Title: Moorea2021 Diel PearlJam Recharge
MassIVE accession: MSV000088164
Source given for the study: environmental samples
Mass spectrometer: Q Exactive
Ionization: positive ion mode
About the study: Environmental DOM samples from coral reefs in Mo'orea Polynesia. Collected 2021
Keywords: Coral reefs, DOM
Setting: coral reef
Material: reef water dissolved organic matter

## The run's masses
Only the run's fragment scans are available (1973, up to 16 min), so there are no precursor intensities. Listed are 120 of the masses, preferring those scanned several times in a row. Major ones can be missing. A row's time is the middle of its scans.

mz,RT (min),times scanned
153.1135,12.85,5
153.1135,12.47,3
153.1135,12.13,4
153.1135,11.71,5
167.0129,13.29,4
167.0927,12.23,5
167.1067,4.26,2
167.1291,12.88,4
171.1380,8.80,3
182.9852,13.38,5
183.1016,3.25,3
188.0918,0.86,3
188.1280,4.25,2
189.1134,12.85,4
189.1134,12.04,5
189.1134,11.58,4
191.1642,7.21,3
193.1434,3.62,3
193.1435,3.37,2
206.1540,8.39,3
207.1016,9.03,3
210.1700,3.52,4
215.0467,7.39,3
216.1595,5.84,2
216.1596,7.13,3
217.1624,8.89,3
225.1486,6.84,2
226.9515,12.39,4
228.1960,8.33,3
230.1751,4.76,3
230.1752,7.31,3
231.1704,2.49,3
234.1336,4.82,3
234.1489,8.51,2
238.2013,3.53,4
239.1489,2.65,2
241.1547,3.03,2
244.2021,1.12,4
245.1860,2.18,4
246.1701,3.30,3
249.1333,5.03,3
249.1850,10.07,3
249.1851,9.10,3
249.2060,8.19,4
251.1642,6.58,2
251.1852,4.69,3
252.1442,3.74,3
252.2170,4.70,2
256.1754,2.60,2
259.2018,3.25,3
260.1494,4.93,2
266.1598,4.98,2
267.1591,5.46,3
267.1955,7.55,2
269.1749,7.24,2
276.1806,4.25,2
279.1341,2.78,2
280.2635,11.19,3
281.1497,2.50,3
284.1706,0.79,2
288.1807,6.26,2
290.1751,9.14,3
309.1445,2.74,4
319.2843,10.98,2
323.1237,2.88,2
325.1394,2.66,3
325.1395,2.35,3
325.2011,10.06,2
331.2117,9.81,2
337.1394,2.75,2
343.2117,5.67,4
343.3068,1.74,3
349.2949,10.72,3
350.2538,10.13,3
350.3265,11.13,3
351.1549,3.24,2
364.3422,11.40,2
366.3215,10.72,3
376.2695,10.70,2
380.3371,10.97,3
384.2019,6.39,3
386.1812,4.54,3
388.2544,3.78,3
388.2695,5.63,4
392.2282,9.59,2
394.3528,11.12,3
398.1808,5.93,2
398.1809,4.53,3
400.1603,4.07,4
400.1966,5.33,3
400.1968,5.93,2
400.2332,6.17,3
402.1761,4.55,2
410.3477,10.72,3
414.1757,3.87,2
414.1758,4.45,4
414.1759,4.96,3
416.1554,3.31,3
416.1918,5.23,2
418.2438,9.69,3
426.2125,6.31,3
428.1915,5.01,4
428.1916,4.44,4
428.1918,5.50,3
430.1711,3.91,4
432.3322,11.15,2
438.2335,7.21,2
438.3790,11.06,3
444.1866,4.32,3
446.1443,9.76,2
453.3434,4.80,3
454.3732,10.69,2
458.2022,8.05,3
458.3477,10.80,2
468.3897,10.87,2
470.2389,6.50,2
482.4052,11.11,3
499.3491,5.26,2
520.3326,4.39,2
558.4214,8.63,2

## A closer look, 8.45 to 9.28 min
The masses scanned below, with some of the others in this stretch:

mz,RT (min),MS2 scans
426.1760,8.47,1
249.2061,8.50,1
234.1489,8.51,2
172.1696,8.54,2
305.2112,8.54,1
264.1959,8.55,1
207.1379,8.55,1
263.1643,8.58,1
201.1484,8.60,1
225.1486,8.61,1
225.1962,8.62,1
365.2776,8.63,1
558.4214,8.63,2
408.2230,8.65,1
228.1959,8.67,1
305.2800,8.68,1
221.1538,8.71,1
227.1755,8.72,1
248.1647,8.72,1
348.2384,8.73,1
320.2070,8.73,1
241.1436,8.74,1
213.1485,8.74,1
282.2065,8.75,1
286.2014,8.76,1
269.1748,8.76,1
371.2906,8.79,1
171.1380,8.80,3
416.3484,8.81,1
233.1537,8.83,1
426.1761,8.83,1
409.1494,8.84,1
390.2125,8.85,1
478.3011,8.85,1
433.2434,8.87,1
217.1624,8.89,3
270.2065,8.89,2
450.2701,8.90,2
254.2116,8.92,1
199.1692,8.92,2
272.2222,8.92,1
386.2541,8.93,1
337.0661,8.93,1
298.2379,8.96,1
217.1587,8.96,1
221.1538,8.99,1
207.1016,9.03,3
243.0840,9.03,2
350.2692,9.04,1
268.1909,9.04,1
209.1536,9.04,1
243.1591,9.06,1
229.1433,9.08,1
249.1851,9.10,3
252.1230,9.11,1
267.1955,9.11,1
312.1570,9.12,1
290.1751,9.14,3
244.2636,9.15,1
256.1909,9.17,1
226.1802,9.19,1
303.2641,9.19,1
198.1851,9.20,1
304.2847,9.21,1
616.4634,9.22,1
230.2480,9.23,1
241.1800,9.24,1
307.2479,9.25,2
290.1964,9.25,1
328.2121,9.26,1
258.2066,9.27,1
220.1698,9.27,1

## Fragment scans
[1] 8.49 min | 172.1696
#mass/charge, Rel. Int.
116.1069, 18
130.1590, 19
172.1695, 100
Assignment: Likely formula C10H21NO ([M+H]+, ion C10H22NO+).
Chance of each structure for C10H21NO [M+H]+: N,N-Dibutylacetamide, CCCCN(CCCC)C(C)=O: 39%; not listed: 61%
Annotated peaks: 116.1069 C6H14NO+ loss of C4H8; 130.1590 C8H20N+ loss of C2H2O; 172.1695 C10H22NO+ precursor

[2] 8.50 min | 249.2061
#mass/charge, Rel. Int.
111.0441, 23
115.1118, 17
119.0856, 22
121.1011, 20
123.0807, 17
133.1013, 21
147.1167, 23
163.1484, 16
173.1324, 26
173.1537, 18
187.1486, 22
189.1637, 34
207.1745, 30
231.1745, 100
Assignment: Best ion formula, uncertain: C13H29O4+. This scan alone may not settle the call.

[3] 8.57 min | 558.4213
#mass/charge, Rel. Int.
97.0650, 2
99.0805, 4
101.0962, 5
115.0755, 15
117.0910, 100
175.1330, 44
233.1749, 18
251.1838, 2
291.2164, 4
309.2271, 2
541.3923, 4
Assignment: Tentatively PPG (9), CC(O)COC(C)COC(C)COC(C)COC(C)COC(C)COC(C)COC(C)COC(C)CO (C27H56O10, [M+NH4]+).
Chance of each structure for C27H56O10 [M+NH4]+: PPG (9), CC(O)COC(C)COC(C)COC(C)COC(C)COC(C)COC(C)COC(C)COC(C)CO: 67%; not listed: 33%
Annotated peaks: 99.0805 C6H11O+; 101.0962 C6H13O+; 115.0755 C6H11O2+; 117.0910 C6H13O2+; 175.1330 C9H19O3+; 233.1749 C12H25O4+

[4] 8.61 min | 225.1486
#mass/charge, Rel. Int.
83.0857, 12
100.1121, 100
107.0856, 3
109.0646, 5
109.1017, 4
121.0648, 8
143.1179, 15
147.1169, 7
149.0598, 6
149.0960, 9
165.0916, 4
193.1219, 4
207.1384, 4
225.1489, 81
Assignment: Likely formula C13H20O3 ([M+H]+, ion C13H21O3+).

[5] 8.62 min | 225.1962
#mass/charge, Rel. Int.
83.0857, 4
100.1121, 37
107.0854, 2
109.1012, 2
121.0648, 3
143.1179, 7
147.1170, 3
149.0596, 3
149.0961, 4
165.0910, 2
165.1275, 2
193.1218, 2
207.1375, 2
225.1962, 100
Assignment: Tentatively Dicyclohexylurea, O=C(NC1CCCCC1)NC1CCCCC1 (C13H24N2O, [M+H]+).
Chance of each structure for C13H24N2O [M+H]+: Dicyclohexylurea, O=C(NC1CCCCC1)NC1CCCCC1: 70%; not listed: 30%
Annotated peaks: 83.0857 C6H11+; 100.1121 C6H14N+; 107.0854 C8H11+; 109.1012 C8H13+; 121.0648 C8H9O+; 143.1179 C7H15N2O+ loss of C6H10; 147.1170 C11H15+; 165.1275 C11H17O+ loss of C2H8N2; 225.1962 C13H25N2O+ precursor

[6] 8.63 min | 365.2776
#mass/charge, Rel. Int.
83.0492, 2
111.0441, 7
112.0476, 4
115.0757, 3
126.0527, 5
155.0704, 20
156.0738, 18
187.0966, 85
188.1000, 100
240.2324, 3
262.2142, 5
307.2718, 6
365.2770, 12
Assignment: Best ion formula, uncertain: C19H38N2NaO3+. This scan alone may not settle the call. Some main peaks are unassigned, so the spectrum may be mixed.

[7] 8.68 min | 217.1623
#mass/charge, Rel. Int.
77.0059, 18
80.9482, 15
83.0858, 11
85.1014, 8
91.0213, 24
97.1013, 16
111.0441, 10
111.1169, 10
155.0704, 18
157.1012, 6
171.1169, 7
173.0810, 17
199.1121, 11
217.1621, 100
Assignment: Best ion formula, uncertain: C12H25OS+. The call may need more than this one scan.

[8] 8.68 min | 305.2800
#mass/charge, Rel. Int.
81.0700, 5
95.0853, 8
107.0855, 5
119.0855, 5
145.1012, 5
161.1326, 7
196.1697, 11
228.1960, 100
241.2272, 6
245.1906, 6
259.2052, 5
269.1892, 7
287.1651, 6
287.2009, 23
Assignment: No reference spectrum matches. Candidate ion formulas, none certain: C16H37N2O3+ 0.14. Low-mass fragments fit 95.0853 C7H11+, 81.0700 C6H9+.

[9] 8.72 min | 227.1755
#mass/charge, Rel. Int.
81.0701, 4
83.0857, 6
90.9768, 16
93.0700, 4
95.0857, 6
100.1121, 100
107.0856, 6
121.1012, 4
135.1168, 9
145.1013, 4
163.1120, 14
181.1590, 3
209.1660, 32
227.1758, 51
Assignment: Tentatively 1,8-diazacyclotetradecane-2,7-dione, O=C1CCCCC(=O)NCCCCCCN1 (C12H22N2O2, [M+H]+).
Chance of each structure for C12H22N2O2 [M+H]+: 1,8-diazacyclotetradecane-2,7-dione, O=C1CCCCC(=O)NCCCCCCN1: 61%; not listed: 39%
Annotated peaks: 81.0701 C6H9+; 83.0857 C6H11+; 93.0700 C7H9+; 95.0857 C7H11+; 100.1121 C6H14N+; 107.0856 C8H11+; 121.1012 C9H13+; 135.1168 C10H15+ loss of C2H8N2O2; 145.1013 C11H13+; 163.1120 C11H15O+; 227.1758 C12H23N2O2+ precursor

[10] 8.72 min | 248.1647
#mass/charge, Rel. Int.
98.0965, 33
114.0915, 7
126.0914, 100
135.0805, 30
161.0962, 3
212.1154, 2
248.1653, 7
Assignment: Ion formula C15H22NO2+; adduct and structure open.
Annotated peaks: 98.0965 C6H12N+; 114.0915 C6H12NO+; 126.0914 C7H12NO+; 135.0805 C9H11O+; 248.1653 C15H22NO2+ precursor

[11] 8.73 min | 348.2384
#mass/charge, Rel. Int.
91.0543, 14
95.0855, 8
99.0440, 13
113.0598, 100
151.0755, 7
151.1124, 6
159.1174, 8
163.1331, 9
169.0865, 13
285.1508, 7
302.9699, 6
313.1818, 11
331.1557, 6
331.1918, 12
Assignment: Likely formula C17H30O6 ([M+NH4]+, ion C17H34NO6+). This scan alone may not settle the call.
Annotated peaks: 91.0543 C7H7+; 95.0855 C7H11+; 99.0440 C5H7O2+; 113.0598 C6H9O2+; 151.0755 C9H11O2+; 151.1124 C10H15O+; 159.1174 C12H15+; 163.1331 C8H19O3+; 169.0865 C9H13O3+

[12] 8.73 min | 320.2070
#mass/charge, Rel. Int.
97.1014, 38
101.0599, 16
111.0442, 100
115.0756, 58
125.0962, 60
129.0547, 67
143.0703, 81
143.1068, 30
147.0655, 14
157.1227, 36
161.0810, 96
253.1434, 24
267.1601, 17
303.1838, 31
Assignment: Ion formula C15H30NO6+; adduct and structure open.
Annotated peaks: 97.1014 C7H13+; 101.0599 C5H9O2+; 111.0442 C6H7O2+; 115.0756 C6H11O2+; 125.0962 C8H13O+; 129.0547 C6H9O3+; 143.0703 C7H11O3+; 143.1068 C8H15O2+; 147.0655 C6H11O4+; 157.1227 C9H17O2+; 161.0810 C7H13O4+; 253.1434 C14H21O4+; 267.1601 C15H23O4+ loss of 2 H2O + NH3

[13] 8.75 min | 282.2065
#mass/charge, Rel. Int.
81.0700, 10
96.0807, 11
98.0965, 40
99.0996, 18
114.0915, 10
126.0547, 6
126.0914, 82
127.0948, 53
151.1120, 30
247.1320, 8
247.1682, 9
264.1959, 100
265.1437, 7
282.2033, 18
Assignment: Ion formula C16H28NO3+; adduct and structure open.
Annotated peaks: 81.0700 C6H9+; 96.0807 C6H10N+; 98.0965 C6H12N+; 114.0915 C6H12NO+; 126.0547 C6H8NO2+; 126.0914 C7H12NO+; 151.1120 C10H15O+; 264.1959 C16H26NO2+ loss of H2O; 282.2033 C16H28NO3+ precursor

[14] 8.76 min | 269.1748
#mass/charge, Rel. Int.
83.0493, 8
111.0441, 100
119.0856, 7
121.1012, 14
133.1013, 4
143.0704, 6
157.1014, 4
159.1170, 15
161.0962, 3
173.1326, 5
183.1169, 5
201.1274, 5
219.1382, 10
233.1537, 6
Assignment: Likely formula C15H24O4 ([M+H]+, ion C15H25O4+).
Annotated peaks: 83.0493 C5H7O+; 111.0441 C6H7O2+; 119.0856 C9H11+; 121.1012 C9H13+; 143.0704 C7H11O3+; 157.1014 C12H13+; 159.1170 C12H15+; 173.1326 C13H17+; 183.1169 C14H15+; 201.1274 C14H17O+; 219.1382 C14H19O2+; 233.1537 C15H21O2+ loss of 2 H2O

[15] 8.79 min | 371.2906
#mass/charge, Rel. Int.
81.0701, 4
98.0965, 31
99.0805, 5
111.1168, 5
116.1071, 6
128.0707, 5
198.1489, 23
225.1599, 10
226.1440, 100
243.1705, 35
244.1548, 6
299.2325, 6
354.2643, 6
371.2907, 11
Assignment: Ion formula C20H39N2O4+; adduct and structure open.
Annotated peaks: 81.0701 C6H9+; 98.0965 C6H12N+; 99.0805 C6H11O+; 111.1168 C8H15+; 116.1071 C6H14NO+; 128.0707 C6H10NO2+; 198.1489 C11H20NO2+; 225.1599 C12H21N2O2+; 226.1440 C12H20NO3+; 243.1705 C12H23N2O3+; 244.1548 C12H22NO4+; 299.2325 C16H31N2O3+ loss of C4H8O; 354.2643 C20H36NO4+ loss of NH3; 371.2907 C20H39N2O4+ precursor

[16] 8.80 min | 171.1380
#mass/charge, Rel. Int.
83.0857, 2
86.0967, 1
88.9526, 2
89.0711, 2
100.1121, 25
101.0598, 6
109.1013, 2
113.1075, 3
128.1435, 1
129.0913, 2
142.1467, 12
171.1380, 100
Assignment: Likely formula C10H18O2 ([M+H]+, ion C10H19O2+).

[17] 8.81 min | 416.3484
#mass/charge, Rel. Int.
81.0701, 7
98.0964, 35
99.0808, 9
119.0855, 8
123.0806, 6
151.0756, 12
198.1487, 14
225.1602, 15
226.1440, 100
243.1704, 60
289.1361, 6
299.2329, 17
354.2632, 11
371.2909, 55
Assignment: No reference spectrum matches. Candidate ion formulas, none certain: C22H46N3O4+ 0.59. Assuming C22H46N3O4+: assigned product ions: 371.2909 C20H39N2O4+, 299.2329 C16H31N2O3+, 243.1704 C12H23N2O3+, 226.1440 C12H20NO3+, 225.1602 C12H21N2O2+, 198.1487 C11H20NO2+, 151.0756 C9H11O2+, 123.0806 C8H11O+, 119.0855 C9H11+, 99.0808 C6H11O+, 98.0964 C6H12N+, 81.0701 C6H9+. Precursor loses C2H7N to 371.2909.

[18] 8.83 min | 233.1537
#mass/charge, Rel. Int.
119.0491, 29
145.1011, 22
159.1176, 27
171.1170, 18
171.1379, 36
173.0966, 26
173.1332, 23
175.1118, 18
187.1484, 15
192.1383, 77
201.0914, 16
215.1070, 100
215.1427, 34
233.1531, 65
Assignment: Ion formula C15H21O2+; adduct and structure open.

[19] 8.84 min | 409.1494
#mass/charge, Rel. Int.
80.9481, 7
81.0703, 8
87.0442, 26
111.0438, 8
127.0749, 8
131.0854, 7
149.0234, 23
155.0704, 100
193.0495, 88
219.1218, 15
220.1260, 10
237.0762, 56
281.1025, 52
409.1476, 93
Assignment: [M+H]+ of C20H24O9; a weak lead is O=C1CCCCC(=O)OCCOC(=O)c2ccccc2C(=O)OCCOCCO1 or something close to it. Class: Carboxylic acids and derivatives.
Chance of each structure for C20H24O9 [M+H]+: O=C1CCCCC(=O)OCCOC(=O)c2ccccc2C(=O)OCCOCCO1: 13%; O=C1CCCCC(=O)OCCOC(=O)c2cccc(c2)C(=O)OCCOCCO1: 11%; not listed: 76%
Annotated peaks: 81.0703 C6H9+; 87.0442 C4H7O2+; 111.0438 C6H7O2+; 127.0749 C7H11O2+; 131.0854 C10H11+; 149.0234 C8H5O3+; 155.0704 C8H11O3+; 193.0495 C10H9O4+; 237.0762 C12H13O5+; 281.1025 C14H17O6+; 409.1476 C20H25O9+ precursor

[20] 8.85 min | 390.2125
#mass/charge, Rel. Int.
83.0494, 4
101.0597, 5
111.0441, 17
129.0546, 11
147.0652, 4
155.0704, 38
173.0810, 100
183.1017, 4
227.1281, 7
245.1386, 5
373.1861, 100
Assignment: Likely formula C18H28O8 ([M+NH4]+, ion C18H32NO8+). Class: Carboxylic acids and derivatives.
Chance of each structure for C18H28O8 [M+NH4]+: O=C1CCCCC(=O)OCCOC(=O)CCCCC(=O)OCCCCO1 (in silico): 11%; not listed: 89%
Annotated peaks: 83.0494 C5H7O+; 101.0597 C5H9O2+; 111.0441 C6H7O2+; 129.0546 C6H9O3+; 155.0704 C8H11O3+; 173.0810 C8H13O4+; 183.1017 C10H15O3+; 227.1281 C12H19O4+; 245.1386 C12H21O5+; 373.1861 C18H29O8+ loss of NH3

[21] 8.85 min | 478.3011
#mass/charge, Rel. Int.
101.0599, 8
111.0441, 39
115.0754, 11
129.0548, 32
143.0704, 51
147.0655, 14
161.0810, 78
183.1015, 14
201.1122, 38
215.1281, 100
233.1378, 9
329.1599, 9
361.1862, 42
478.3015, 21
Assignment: Likely formula C23H40O9 ([M+NH4]+, ion C23H44NO9+).
Annotated peaks: 101.0599 C5H9O2+; 111.0441 C6H7O2+; 115.0754 C6H11O2+; 129.0548 C6H9O3+; 143.0704 C7H11O3+; 147.0655 C6H11O4+; 161.0810 C7H13O4+; 183.1015 C10H15O3+; 201.1122 C10H17O4+; 215.1281 C11H19O4+; 233.1378 C11H21O5+; 361.1862 C17H29O8+; 478.3015 C23H44NO9+ precursor

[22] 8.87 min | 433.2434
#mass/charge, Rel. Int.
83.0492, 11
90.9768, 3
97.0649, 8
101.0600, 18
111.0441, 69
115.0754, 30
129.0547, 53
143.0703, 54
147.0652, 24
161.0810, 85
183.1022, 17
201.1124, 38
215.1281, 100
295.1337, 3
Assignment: Likely formula C21H36O9 ([M+H]+, ion C21H37O9+).
Annotated peaks: 83.0492 C5H7O+; 97.0649 C6H9O+; 101.0600 C5H9O2+; 111.0441 C6H7O2+; 115.0754 C6H11O2+; 129.0547 C6H9O3+; 143.0703 C7H11O3+; 147.0652 C6H11O4+; 161.0810 C7H13O4+; 183.1022 C10H15O3+; 201.1124 C10H17O4+; 215.1281 C11H19O4+

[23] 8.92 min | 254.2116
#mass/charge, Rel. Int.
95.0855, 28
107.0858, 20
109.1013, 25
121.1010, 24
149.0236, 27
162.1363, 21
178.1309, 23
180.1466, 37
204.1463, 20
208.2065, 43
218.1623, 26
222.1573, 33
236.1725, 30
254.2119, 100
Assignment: Best ion formula, uncertain: C15H28NO2+.

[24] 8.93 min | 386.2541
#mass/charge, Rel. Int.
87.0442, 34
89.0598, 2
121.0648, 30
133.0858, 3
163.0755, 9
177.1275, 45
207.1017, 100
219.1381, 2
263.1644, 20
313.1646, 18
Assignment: [M+NH4]+ of C20H32O6, probably Cc1cc(CCC(=O)OCCOCCOCCO)cc(C(C)(C)C)c1O.
Chance of each structure for C20H32O6 [M+NH4]+: Cc1cc(CCC(=O)OCCOCCOCCO)cc(C(C)(C)C)c1O: 80%; not listed: 20%
Annotated peaks: 87.0442 C4H7O2+; 121.0648 C8H9O+; 163.0755 C10H11O2+; 177.1275 C12H17O+ (*Cc1cc(C)c(O)c(C(C)(C)C)c1); 207.1017 C12H15O3+; 313.1646 C16H25O6+ (*c1cc(CCC(=O)OCCOCCOCCO)cc(C)c1O)

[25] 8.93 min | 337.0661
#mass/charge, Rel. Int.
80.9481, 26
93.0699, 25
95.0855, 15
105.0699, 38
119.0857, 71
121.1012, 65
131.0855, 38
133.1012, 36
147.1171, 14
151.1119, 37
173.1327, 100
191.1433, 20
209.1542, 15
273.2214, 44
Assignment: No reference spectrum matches. No formula scored well. Low-mass fragments fit 133.1012 C10H13+, 131.0855 C10H11+, 121.1012 C9H13+, 119.0857 C9H11+, 105.0699 C8H9+, 95.0855 C7H11+, 93.0699 C7H9+.

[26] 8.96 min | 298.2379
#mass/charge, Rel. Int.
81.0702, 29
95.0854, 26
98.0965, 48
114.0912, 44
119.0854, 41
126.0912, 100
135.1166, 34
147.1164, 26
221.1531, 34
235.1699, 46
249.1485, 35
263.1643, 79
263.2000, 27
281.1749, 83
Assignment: Best ion formula, uncertain: C17H32NO3+.
Chance of each structure for C17H28O3 [M+NH4]+: Bipolenin B, CC(=O)OCC1=CC2C(CCO)C1(C)CCCC2(C)C: 6%; 10,11-Epoxy-7-ethyl-3,11-dimethyl-2,6-tridecadienoate, CCC(=CCCC(C)=CC(=O)O)CCC1OC1(C)CC: 4%; CC(=O)OC1C=C(C)C2(CCC(C(C)(C)O)C2)C(C)C1: 3%; not listed: 87%
Annotated peaks: 81.0702 C6H9+; 95.0854 C7H11+; 98.0965 C6H12N+; 114.0912 C6H12NO+; 119.0854 C9H11+; 126.0912 C7H12NO+; 135.1166 C10H15+; 147.1164 C11H15+; 221.1531 C14H21O2+; 235.1699 C15H23O2+; 263.2000 C17H27O2+ loss of H2O + NH3

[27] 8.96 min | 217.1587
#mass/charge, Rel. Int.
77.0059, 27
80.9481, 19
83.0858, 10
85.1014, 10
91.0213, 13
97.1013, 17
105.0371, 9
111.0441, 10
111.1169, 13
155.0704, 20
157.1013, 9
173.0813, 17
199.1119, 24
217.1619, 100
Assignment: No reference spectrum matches. No formula scored well. Low-mass fragments fit 157.1013 C12H13+, 111.1169 C8H15+, 97.1013 C7H13+, 85.1014 C6H13+, 83.0858 C6H11+.

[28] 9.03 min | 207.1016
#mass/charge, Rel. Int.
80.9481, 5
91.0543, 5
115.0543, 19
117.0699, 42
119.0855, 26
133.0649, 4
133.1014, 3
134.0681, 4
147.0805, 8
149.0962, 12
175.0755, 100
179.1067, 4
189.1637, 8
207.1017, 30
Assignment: Level 3: related to the [M+H-H2O]+ ion of Sinapyl alcohol, COc1cc(C=CCO)cc(OC)c1O, with +CH2 (+14.0157 Da). Ion formula C12H15O3+. Treat the relationship as a lead only.
Annotated peaks: 91.0543 C7H7+; 115.0543 C9H7+ loss of C3H8O3; 117.0699 C9H9+ loss of C3H6O3; 119.0855 C9H11+ loss of C3H4O3; 133.0649 C9H9O+ loss of C3H6O2; 147.0805 C10H11O+ loss of C2H4O2; 175.0755 C11H11O2+ loss of CH4O; 207.1017 C12H15O3+ precursor

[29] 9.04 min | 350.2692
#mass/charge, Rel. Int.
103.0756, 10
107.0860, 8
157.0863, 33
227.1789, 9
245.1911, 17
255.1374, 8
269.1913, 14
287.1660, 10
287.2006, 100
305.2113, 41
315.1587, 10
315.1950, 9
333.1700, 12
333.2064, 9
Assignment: Likely formula C21H32O3 ([M+NH4]+, ion C21H36NO3+).
Annotated peaks: 103.0756 C5H11O2+; 107.0860 C8H11+; 157.0863 C8H13O3+; 245.1911 C17H25O+; 287.2006 C19H27O2+; 305.2113 C19H29O3+ loss of C2H7N

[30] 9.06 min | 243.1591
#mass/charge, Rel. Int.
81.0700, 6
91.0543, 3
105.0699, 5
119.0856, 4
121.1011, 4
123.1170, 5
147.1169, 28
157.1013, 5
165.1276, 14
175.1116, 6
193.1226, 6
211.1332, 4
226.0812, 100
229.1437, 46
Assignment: Likely formula C13H22O4 ([M+H]+, ion C13H23O4+).

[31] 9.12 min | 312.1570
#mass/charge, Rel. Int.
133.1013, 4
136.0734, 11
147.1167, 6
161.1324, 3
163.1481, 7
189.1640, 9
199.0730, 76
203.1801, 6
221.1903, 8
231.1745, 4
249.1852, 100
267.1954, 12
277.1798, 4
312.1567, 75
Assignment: Best ion formula, uncertain: C17H23NNaO3+.

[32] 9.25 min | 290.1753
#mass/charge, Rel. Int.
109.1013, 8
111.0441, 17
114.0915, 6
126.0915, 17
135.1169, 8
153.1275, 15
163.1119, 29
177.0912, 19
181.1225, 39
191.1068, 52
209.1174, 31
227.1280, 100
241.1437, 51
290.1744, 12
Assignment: Best ion formula, uncertain: C17H24NO3+.
Annotated peaks: 109.1013 C8H13+; 111.0441 C6H7O2+; 114.0915 C6H12NO+; 126.0915 C7H12NO+; 135.1169 C10H15+; 153.1275 C10H17O+; 163.1119 C11H15O+; 177.0912 C11H13O2+; 181.1225 C11H17O2+; 191.1068 C12H15O2+ loss of C5H9NO; 209.1174 C12H17O3+ loss of C5H7N; 290.1744 C17H24NO3+ precursor

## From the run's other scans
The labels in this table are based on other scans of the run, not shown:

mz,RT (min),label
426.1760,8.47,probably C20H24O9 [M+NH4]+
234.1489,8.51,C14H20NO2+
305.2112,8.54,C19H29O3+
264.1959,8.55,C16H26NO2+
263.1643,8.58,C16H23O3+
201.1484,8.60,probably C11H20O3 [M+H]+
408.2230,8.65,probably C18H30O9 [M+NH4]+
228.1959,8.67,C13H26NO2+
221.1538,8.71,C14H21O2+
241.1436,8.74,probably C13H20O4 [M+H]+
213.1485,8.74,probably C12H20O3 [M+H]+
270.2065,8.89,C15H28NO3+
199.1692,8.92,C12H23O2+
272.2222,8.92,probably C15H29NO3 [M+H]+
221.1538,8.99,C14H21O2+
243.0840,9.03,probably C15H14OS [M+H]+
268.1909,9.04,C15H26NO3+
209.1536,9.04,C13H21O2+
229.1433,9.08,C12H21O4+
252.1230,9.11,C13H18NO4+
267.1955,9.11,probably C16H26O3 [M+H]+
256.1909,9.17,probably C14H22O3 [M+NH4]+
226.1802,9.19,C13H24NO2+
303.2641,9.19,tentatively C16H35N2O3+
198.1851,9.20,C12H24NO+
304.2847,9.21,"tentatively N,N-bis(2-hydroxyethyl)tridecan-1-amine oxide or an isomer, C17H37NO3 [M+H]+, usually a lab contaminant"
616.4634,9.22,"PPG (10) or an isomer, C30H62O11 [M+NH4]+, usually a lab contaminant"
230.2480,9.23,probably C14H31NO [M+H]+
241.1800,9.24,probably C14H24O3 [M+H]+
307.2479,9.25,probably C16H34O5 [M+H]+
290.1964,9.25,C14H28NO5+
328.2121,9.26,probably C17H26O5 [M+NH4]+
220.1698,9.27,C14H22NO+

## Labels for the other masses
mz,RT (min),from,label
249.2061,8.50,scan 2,tentatively C13H29O4+
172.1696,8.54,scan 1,probably C10H21NO [M+H]+
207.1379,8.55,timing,probably [M+H-H2O]+ of the molecule that gives 225.1486 (C13H20O3)
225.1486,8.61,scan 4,probably C13H20O3 [M+H]+
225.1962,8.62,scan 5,"tentatively Dicyclohexylurea, C13H24N2O [M+H]+, usually a lab contaminant"
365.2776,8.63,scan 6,tentatively C19H38N2NaO3+ (the spectrum may be mixed)
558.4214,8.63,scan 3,"tentatively PPG (9), C27H56O10 [M+NH4]+, usually a lab contaminant"
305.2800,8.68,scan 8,no label
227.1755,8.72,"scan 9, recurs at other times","tentatively 1,8-diazacyclotetradecane-2,7-dione, C12H22N2O2 [M+H]+, usually a lab contaminant (perhaps background, or a peak's tail)"
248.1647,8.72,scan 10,C15H22NO2+
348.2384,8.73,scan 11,probably C17H30O6 [M+NH4]+
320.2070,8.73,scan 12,C15H30NO6+
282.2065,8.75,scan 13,C16H28NO3+
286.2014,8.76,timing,probably [M+NH4]+ of the molecule that gives 269.1748 (C15H24O4)
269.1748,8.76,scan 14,probably C15H24O4 [M+H]+
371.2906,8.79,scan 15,C20H39N2O4+
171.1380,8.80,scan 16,probably C10H18O2 [M+H]+
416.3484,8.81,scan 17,no label
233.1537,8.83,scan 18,probably C15H21O2+
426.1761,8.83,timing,"probably [M+NH4]+ of the molecule that gives 409.1494 (tentatively O=C1CCCCC(=O)OCCOC(=O)c2ccccc2C(=O)OCCOCCO1 or an isomer), usually a lab contaminant"
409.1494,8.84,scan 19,"tentatively O=C1CCCCC(=O)OCCOC(=O)c2ccccc2C(=O)OCCOCCO1 or an isomer, C20H24O9 [M+H]+, usually a lab contaminant"
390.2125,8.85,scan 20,probably C18H28O8 [M+NH4]+
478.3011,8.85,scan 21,probably C23H40O9 [M+NH4]+
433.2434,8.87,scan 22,probably C21H36O9 [M+H]+
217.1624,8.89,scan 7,tentatively C12H25OS+
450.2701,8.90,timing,probably [M+NH4]+ of the molecule that gives 433.2434 (C21H36O9)
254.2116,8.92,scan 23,tentatively C15H28NO2+
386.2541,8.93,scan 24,"likely Cc1cc(CCC(=O)OCCOCCOCCO)cc(C(C)(C)C)c1O, C20H32O6 [M+NH4]+, usually a lab contaminant"
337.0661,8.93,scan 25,no label
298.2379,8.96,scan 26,tentatively C17H32NO3+
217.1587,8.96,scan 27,no label
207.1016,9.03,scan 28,C12H15O3+
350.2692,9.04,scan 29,probably C21H32O3 [M+NH4]+
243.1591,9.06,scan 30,probably C13H22O4 [M+H]+
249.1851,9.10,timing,probably [M+H-H2O]+ of the molecule that gives 267.1955 (C16H26O3)
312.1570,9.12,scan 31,tentatively C17H23NNaO3+
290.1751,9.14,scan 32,tentatively C17H24NO3+
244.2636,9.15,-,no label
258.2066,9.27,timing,probably [M+NH4]+ of the molecule that gives 241.1800 (C14H24O3)

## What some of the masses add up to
- At 8.61 min, 2 masses probably come from one molecule, C13H20O3: 225.1486 [M+H]+ and 207.1379 [M+H-H2O]+.
- At 8.76 min, 2 masses probably come from one molecule, C15H24O4: 269.1748 [M+H]+ and 286.2014 [M+NH4]+.
- At 8.84 min, 2 masses probably come from one molecule, tentatively O=C1CCCCC(=O)OCCOC(=O)c2ccccc2C(=O)OCCOCCO1 or an isomer (C20H24O9), usually a lab contaminant: 409.1494 [M+H]+ and 426.1761 [M+NH4]+.
- At 8.87 min, 2 masses probably come from one molecule, C21H36O9: 433.2434 [M+H]+ and 450.2701 [M+NH4]+.
- At 9.11 min, 2 masses probably come from one molecule, C16H26O3: 267.1955 [M+H]+ and 249.1851 [M+H-H2O]+.
- At 9.24 min, 2 masses probably come from one molecule, C14H24O3: 241.1800 [M+H]+ and 258.2066 [M+NH4]+.